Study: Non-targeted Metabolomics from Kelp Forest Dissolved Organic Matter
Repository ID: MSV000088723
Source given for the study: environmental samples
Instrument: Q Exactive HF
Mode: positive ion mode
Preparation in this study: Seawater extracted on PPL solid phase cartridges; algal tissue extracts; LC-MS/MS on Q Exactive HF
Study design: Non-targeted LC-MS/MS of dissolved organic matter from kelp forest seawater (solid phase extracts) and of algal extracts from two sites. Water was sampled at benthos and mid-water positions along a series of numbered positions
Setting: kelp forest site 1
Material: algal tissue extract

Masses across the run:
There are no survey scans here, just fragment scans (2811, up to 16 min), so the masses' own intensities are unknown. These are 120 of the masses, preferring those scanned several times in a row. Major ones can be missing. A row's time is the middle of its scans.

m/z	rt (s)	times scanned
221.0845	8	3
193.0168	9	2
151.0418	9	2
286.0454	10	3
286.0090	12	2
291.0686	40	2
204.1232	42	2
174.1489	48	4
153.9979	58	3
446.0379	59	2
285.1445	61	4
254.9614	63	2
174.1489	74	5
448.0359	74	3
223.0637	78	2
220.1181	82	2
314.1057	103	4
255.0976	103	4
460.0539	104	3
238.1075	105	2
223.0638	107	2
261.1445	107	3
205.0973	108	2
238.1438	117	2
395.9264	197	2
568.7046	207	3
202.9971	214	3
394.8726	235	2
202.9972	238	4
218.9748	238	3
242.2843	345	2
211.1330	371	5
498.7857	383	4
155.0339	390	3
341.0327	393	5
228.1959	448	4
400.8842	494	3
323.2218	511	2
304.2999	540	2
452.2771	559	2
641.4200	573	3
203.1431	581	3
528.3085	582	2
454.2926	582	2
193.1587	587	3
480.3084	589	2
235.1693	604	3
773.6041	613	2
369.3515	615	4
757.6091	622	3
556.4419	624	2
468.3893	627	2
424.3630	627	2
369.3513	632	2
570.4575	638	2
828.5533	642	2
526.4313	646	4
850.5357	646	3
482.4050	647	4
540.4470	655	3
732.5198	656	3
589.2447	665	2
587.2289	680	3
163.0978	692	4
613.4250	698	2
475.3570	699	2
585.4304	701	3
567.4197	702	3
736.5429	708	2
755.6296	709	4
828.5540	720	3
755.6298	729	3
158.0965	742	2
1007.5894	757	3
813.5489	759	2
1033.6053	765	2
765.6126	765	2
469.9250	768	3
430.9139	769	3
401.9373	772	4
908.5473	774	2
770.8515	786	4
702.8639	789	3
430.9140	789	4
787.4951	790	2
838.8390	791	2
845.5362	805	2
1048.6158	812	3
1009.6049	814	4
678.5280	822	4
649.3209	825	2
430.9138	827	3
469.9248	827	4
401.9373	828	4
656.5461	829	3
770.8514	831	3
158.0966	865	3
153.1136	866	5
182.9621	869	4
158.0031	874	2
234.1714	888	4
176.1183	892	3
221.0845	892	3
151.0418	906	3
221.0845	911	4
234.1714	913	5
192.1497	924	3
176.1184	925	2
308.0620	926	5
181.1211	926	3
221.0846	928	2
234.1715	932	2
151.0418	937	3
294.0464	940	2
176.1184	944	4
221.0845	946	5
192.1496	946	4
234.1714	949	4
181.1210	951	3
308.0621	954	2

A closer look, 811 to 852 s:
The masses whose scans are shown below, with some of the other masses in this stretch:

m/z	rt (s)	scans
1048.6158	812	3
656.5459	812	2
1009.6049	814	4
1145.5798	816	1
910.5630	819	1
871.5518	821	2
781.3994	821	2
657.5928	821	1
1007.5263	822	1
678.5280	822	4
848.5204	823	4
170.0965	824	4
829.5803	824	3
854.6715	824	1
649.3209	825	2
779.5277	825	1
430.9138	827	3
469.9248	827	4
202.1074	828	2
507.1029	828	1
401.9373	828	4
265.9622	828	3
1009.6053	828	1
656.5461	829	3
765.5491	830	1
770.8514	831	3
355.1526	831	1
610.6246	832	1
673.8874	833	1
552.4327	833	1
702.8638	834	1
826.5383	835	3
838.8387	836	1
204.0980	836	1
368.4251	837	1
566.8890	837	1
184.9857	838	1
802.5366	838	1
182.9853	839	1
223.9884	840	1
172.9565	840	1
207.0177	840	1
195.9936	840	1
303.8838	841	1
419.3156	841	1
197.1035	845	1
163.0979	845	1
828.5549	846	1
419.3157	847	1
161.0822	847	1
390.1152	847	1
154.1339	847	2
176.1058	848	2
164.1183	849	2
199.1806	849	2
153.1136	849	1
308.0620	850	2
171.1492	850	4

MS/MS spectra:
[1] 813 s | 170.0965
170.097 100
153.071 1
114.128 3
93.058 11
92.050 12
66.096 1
Composition C12H12N+; not identified further. (p = 1.00). Class: Benzene and substituted derivatives.
Peak formulas, by exact mass:
- 92.050: C6H6N+ loss of C6H6
- 93.058: C6H7N+•
- 153.071: C12H9+ loss of NH3
- 170.097: C12H12N+ precursor

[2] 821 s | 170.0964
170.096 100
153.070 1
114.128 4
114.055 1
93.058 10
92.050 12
Composition C12H12N+; not identified further. (p = 1.00).
Peak formulas, by exact mass:
- 92.050: C6H6N+ loss of C6H6
- 93.058: C6H7N+•
- 153.070: C12H9+ loss of NH3
- 170.096: C12H12N+ precursor

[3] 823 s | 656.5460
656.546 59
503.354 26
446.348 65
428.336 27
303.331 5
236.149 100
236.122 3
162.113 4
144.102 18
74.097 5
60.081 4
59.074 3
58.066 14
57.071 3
DGTS or DGTA betaine lipid; DGTS 28:0; C38H73NO7; [M+H]+. Only the total of carbons and double bonds is known.
Peak formulas, by exact mass:
- 58.066: C3H8N+
- 74.097: C4H12N+
- 144.102: C7H14NO2+
- 162.113: C7H16NO3+
- 236.149: C10H22NO5+
- 446.348: C24H48NO6+
- 656.546: C38H74NO7+ precursor

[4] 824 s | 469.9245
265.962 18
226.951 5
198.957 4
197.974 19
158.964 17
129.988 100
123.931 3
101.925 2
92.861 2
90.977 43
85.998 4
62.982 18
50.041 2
Reads as inorganic or metal-containing ion. (p = 0.80)

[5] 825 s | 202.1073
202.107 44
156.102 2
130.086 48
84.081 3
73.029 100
Composition C9H16NO4+; not identified further. (p = 0.99).
Peak formulas, by exact mass:
- 73.029: C3H5O2+
- 130.086: C6H12NO2+ loss of C3H4O2
- 202.107: C9H16NO4+ precursor

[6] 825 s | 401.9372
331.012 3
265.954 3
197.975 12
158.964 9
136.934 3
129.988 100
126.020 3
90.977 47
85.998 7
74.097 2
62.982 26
Reads as inorganic or metal-containing ion. (p = 0.80)

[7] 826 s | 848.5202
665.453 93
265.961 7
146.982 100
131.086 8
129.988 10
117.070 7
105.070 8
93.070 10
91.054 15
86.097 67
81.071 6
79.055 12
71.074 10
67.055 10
Likely formula C48H76NO8P ([M+Na]+, ion C48H76NNaO8P+). (p = 0.94). Class: Glycerophospholipids.
Peak formulas, by exact mass:
- 67.055: C5H7+
- 79.055: C6H7+
- 81.071: C6H9+
- 86.097: C5H12N+
- 91.054: C7H7+
- 93.070: C7H9+
- 105.070: C8H9+
- 117.070: C9H9+
- 131.086: C10H11+
- 146.982: C2H5NaO4P+
- 665.453: C36H67NaO7P+

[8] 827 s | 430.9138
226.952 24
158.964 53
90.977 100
Reads as salt cluster ion. (p = 0.84)

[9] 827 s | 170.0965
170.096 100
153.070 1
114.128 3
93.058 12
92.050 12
Composition C12H12N+; not identified further. (p = 1.00). Class: Benzene and substituted derivatives.
Peak formulas, by exact mass:
- 92.050: C6H6N+ loss of C6H6
- 93.058: C6H7N+•
- 153.070: C12H9+ loss of NH3
- 170.096: C12H12N+ precursor

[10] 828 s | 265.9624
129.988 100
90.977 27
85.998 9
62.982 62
Reads as inorganic or metal-containing ion. (p = 0.80)

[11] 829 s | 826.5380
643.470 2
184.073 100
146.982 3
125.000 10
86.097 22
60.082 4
Ion formula probably C46H78NNaO8P+. (p = 0.87). Class: Glycerophospholipids. Another ion of the same compound would help confirm this.
Peak formulas, by exact mass:
- 60.082: C3H10N+
- 86.097: C5H12N+

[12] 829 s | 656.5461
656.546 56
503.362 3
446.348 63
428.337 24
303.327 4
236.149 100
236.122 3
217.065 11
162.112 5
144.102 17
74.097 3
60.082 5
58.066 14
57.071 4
Level 3: DGTS 28:0 | C38H73NO7 | [M+H]+.
Peak formulas, by exact mass:
- 58.066: C3H8N+
- 144.102: C7H14NO2+
- 162.112: C7H16NO3+
- 236.149: C10H22NO5+
- 446.348: C24H48NO6+
- 656.546: C38H74NO7+ precursor

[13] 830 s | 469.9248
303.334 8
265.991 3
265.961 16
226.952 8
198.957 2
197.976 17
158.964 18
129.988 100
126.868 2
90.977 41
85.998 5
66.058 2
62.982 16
Reads as inorganic or metal-containing ion. (p = 0.80)

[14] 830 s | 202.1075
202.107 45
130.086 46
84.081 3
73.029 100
Composition C9H16NO4+; not identified further. (p = 0.99). Class: Carboxylic acids and derivatives.
Peak formulas, by exact mass:
- 73.029: C3H5O2+
- 130.086: C6H12NO2+ loss of C3H4O2
- 202.107: C9H16NO4+ precursor

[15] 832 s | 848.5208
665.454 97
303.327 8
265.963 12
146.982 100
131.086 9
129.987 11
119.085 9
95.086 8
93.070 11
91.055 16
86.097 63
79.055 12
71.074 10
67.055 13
Likely formula C48H76NO8P ([M+Na]+, ion C48H76NNaO8P+). (p = 0.93). Class: Glycerophospholipids.
Peak formulas, by exact mass:
- 67.055: C5H7+
- 79.055: C6H7+
- 86.097: C5H12N+
- 91.055: C7H7+
- 93.070: C7H9+
- 95.086: C7H11+
- 119.085: C9H11+
- 131.086: C10H11+
- 146.982: C2H5NaO4P+

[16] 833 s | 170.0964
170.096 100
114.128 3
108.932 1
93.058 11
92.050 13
Composition C12H12N+; not identified further. (p = 1.00). Class: Benzene and substituted derivatives.
Peak formulas, by exact mass:
- 92.050: C6H6N+ loss of C6H6
- 93.058: C6H7N+•
- 170.096: C12H12N+ precursor

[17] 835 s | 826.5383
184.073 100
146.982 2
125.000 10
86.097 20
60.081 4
Ion formula probably C46H78NNaO8P+. (p = 0.87). Class: Glycerophospholipids. Another ion of the same compound would help confirm this.
Peak formulas, by exact mass:
- 86.097: C5H12N+

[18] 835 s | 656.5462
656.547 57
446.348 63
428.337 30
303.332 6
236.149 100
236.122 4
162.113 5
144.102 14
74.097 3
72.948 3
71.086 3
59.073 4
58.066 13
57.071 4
DGTS or DGTA betaine lipid; DGTS 28:0; C38H73NO7; [M+H]+.
Peak formulas, by exact mass:
- 58.066: C3H8N+
- 144.102: C7H14NO2+
- 162.113: C7H16NO3+
- 236.149: C10H22NO5+
- 428.337: C24H46NO5+
- 446.348: C24H48NO6+
- 656.547: C38H74NO7+ precursor

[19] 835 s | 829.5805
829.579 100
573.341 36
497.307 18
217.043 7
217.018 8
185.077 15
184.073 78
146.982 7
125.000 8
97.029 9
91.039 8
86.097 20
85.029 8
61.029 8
Small ions: 97.029 C5H5O2+, 91.039 C3H7O3+, 86.097 C5H12N+, 85.029 C4H5O2+.

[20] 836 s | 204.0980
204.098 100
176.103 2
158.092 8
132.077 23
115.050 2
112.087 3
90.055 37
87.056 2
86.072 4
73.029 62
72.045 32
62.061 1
Ion formula probably C7H14N3O4+. (p = 0.82).
Peak formulas, by exact mass:
- 72.045: C3H6NO+
- 73.029: C3H5O2+
- 86.072: C3H8N3+
- 90.055: C3H8NO2+
- 112.087: C5H10N3+ loss of C2H4O4
- 132.077: C4H10N3O2+ loss of C3H4O2
- 158.092: C6H12N3O2+ loss of CH2O2
- 204.098: C7H14N3O4+ precursor

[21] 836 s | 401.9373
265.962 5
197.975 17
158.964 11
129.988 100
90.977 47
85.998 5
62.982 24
Reads as inorganic or metal-containing ion. (p = 0.80)

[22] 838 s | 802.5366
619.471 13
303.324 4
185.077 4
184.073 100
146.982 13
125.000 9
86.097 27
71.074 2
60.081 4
Likely formula C46H76NO8P ([M+H]+, ion C46H77NO8P+). (p = 0.83). Class: Glycerophospholipids.
Peak formulas, by exact mass:
- 86.097: C5H12N+
- 125.000: C2H6O4P+
- 184.073: C5H15NO4P+
- 619.471: C34H68O7P+

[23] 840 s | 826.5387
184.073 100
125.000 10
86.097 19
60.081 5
Ion formula probably C46H78NNaO8P+. Another ion of the same compound would help confirm this. (p = 0.62).
Peak formulas, by exact mass:
- 60.081: C3H10N+
- 86.097: C5H12N+

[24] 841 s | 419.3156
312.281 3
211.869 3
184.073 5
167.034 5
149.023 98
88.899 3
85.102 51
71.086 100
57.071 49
Likely formula C26H42O4 ([M+H]+, ion C26H43O4+). (p = 0.98). Class: Benzene and substituted derivatives.
Peak formulas, by exact mass:
- 57.071: C4H9+
- 71.086: C5H11+
- 85.102: C6H13+
- 149.023: C8H5O3+
- 167.034: C8H7O4+

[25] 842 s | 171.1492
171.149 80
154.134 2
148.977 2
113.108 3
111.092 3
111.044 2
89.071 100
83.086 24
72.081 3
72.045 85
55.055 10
Likely formula C9H18N2O ([M+H]+, ion C9H19N2O+). (p = 0.91).
Structure candidates for C9H18N2O [M+H]+, most likely first:
- 3-Cyclohexyl-1,1-dimethylurea, CN(C)C(=O)NC1CCCCC1 0.15
- something else 0.85
Peak formulas, by exact mass:
- 55.055: C4H7+
- 72.045: C3H6NO+ loss of C6H13N
- 83.086: C6H11+ loss of C3H8N2O
- 89.071: C3H9N2O+ loss of C6H10
- 171.149: C9H19N2O+ precursor

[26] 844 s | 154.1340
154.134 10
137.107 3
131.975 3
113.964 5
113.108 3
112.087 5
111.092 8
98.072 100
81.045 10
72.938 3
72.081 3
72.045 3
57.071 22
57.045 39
Likely formula C8H15N3 ([M+H]+, ion C8H16N3+). (p = 0.93).
Peak formulas, by exact mass:
- 57.045: C2H5N2+ loss of C6H11N
- 57.071: C4H9+ loss of C4H7N3
- 81.045: C4H5N2+ loss of C4H11N
- 98.072: C4H8N3+ loss of C4H8
- 111.092: C6H11N2+ loss of C2H5N
- 112.087: C5H10N3+ loss of C3H6
- 154.134: C8H16N3+ precursor

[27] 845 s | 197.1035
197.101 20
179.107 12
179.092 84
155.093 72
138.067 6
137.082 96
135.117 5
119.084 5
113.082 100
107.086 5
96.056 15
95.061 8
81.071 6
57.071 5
Likely formula C8H12N4O2 ([M+H]+, ion C8H13N4O2+). (p = 0.99).
Peak formulas, by exact mass:
- 57.071: C4H9+
- 81.071: C6H9+
- 95.061: C5H7N2+
- 96.056: C4H6N3+
- 113.082: C4H9N4+ loss of C4H4O2
- 137.082: C6H9N4+ loss of C2H4O2
- 138.067: C6H8N3O+ loss of C2H5NO
- 155.093: C6H11N4O+ loss of C2H2O
- 179.092: C8H11N4O+ loss of H2O

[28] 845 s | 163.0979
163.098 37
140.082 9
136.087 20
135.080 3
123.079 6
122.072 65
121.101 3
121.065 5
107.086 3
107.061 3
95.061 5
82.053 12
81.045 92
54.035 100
Composition C8H11N4+; not identified further. (p = 1.00).
Peak formulas, by exact mass:
- 54.035: C3H4N+
- 81.045: C4H5N2+ loss of C4H6N2
- 95.061: C5H7N2+ loss of C3H4N2
- 122.072: C6H8N3+ loss of C2H3N
- 136.087: C7H10N3+ loss of HCN
- 163.098: C8H11N4+ precursor

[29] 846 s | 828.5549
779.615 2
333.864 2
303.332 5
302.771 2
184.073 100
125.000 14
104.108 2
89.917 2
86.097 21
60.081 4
phosphatidylcholine; PC 40:9; C48H78NO8P; [M+H]+. Sum composition; the individual chains are not resolved.
Peak formulas, by exact mass:
- 86.097: C5H12N+
- 125.000: C2H6O4P+
- 184.073: C5H15NO4P+

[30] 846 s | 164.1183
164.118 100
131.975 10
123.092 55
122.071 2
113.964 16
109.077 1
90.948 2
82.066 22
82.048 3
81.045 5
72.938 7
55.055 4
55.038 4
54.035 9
Composition C9H14N3+; not identified further. (p = 1.00).
Peak formulas, by exact mass:
- 54.035: C3H4N+
- 55.055: C4H7+
- 81.045: C4H5N2+ loss of C5H9N
- 82.066: C5H8N+ loss of C4H6N2
- 123.092: C7H11N2+ loss of C2H3N
- 164.118: C9H14N3+ precursor

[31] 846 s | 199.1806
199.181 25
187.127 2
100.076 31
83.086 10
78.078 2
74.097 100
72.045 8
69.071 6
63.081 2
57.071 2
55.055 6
Likely formula C11H22N2O ([M+H]+, ion C11H23N2O+). (p = 0.96). Class: Organic carbonic acids and derivatives.
Structure candidates for C11H22N2O [M+H]+, most likely first:
- 3-cyclohexyl-1,1-diethylurea, CCN(CC)C(=O)NC1CCCCC1 0.20
- something else 0.80
Peak formulas, by exact mass:
- 55.055: C4H7+
- 69.071: C5H9+
- 72.045: C3H6NO+
- 74.097: C4H12N+
- 83.086: C6H11+
- 100.076: C5H10NO+ loss of C6H13N
- 199.181: C11H23N2O+ precursor

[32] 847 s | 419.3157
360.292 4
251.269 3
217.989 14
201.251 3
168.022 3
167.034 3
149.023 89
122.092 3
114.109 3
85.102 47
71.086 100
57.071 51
Likely formula C26H42O4 ([M+H]+, ion C26H43O4+). (p = 0.97).
Peak formulas, by exact mass:
- 57.071: C4H9+
- 71.086: C5H11+
- 85.102: C6H13+
- 149.023: C8H5O3+

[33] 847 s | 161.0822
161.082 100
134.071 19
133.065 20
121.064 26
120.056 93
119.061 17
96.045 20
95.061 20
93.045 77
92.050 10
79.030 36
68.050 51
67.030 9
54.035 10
Composition C8H9N4+; not identified further. (p = 1.00).
Peak formulas, by exact mass:
- 54.035: C3H4N+
- 67.030: C3H3N2+ loss of C5H6N2
- 68.050: C4H6N+ loss of C4H3N3
- 79.030: C4H3N2+ loss of C4H6N2
- 92.050: C6H6N+ loss of C2H3N3
- 93.045: C5H5N2+ loss of C3H4N2
- 95.061: C5H7N2+ loss of C3H2N2
- 119.061: C7H7N2+ loss of CH2N2
- 120.056: C6H6N3+ loss of C2H3N
- 121.064: C6H7N3+•
- 134.071: C7H8N3+ loss of HCN
- 161.082: C8H9N4+ precursor

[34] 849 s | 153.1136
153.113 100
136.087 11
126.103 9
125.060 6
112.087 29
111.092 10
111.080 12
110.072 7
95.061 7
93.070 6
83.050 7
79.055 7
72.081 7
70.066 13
Composition C7H13N4+; not identified further. (p = 0.99).
Peak formulas, by exact mass:
- 70.066: C4H8N+ loss of C3H5N3
- 72.081: C4H10N+ loss of C3H3N3
- 95.061: C5H7N2+ loss of C2H6N2
- 110.072: C5H8N3+ loss of C2H5N
- 111.092: C6H11N2+ loss of CH2N2
- 112.087: C5H10N3+ loss of C2H3N
- 126.103: C6H12N3+ loss of HCN
- 136.087: C7H10N3+ loss of NH3
- 153.113: C7H13N4+ precursor

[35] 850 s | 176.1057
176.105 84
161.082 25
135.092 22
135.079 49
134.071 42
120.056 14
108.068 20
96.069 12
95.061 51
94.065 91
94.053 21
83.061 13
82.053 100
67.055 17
Small ions: 135.092 C8H11N2+, 134.071 C7H8N3+, 120.056 C6H6N3+, 94.065 C6H8N+.

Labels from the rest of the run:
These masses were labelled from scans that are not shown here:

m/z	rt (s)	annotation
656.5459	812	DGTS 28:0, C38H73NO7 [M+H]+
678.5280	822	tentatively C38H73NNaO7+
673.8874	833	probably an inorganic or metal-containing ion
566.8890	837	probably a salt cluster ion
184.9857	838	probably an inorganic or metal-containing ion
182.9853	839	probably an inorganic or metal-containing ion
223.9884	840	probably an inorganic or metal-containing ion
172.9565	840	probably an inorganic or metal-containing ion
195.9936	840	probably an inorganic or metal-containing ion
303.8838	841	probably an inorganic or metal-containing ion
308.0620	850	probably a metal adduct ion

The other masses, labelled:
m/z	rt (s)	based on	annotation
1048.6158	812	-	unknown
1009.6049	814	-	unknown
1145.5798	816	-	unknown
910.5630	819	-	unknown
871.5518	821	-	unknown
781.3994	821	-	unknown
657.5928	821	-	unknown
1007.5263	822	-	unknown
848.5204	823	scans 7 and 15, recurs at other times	probably C48H76NO8P [M+Na]+ (perhaps background, or a peak's tail)
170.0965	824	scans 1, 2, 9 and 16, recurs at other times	C12H12N+ (perhaps background, or a peak's tail)
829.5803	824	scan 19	unknown
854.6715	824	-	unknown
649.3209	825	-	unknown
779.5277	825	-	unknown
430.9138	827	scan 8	probably a salt cluster ion
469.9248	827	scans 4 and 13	probably an inorganic or metal-containing ion
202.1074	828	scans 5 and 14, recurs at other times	C9H16NO4+ (perhaps background, or a peak's tail)
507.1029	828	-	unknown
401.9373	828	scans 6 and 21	probably an inorganic or metal-containing ion
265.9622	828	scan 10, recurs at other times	probably an inorganic or metal-containing ion (perhaps background, or a peak's tail)
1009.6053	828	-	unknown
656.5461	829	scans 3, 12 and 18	DGTS 28:0, C38H73NO7 [M+H]+
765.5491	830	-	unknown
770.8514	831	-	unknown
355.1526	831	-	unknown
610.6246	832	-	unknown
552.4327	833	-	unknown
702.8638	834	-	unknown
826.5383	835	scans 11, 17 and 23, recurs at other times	tentatively C46H78NNaO8P+ (perhaps background, or a peak's tail)
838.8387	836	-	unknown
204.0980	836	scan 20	tentatively C7H14N3O4+
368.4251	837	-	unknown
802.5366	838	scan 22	probably C46H76NO8P [M+H]+
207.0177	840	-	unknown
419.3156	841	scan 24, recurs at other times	probably C26H42O4 [M+H]+ (perhaps background, or a peak's tail)
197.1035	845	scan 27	probably C8H12N4O2 [M+H]+
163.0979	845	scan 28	C8H11N4+
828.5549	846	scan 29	PC 40:9, C48H78NO8P [M+H]+
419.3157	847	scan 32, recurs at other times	probably C26H42O4 [M+H]+ (perhaps background, or a peak's tail)
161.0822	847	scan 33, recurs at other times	C8H9N4+ (perhaps background, or a peak's tail)
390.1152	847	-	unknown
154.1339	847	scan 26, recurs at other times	probably C8H15N3 [M+H]+ (perhaps background, or a peak's tail)
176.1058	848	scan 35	unknown
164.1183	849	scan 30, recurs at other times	C9H14N3+ (perhaps background, or a peak's tail)
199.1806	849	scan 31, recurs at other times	probably C11H22N2O [M+H]+ (perhaps background, or a peak's tail)
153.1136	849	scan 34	C7H13N4+
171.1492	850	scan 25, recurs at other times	probably C9H18N2O [M+H]+ (perhaps background, or a peak's tail)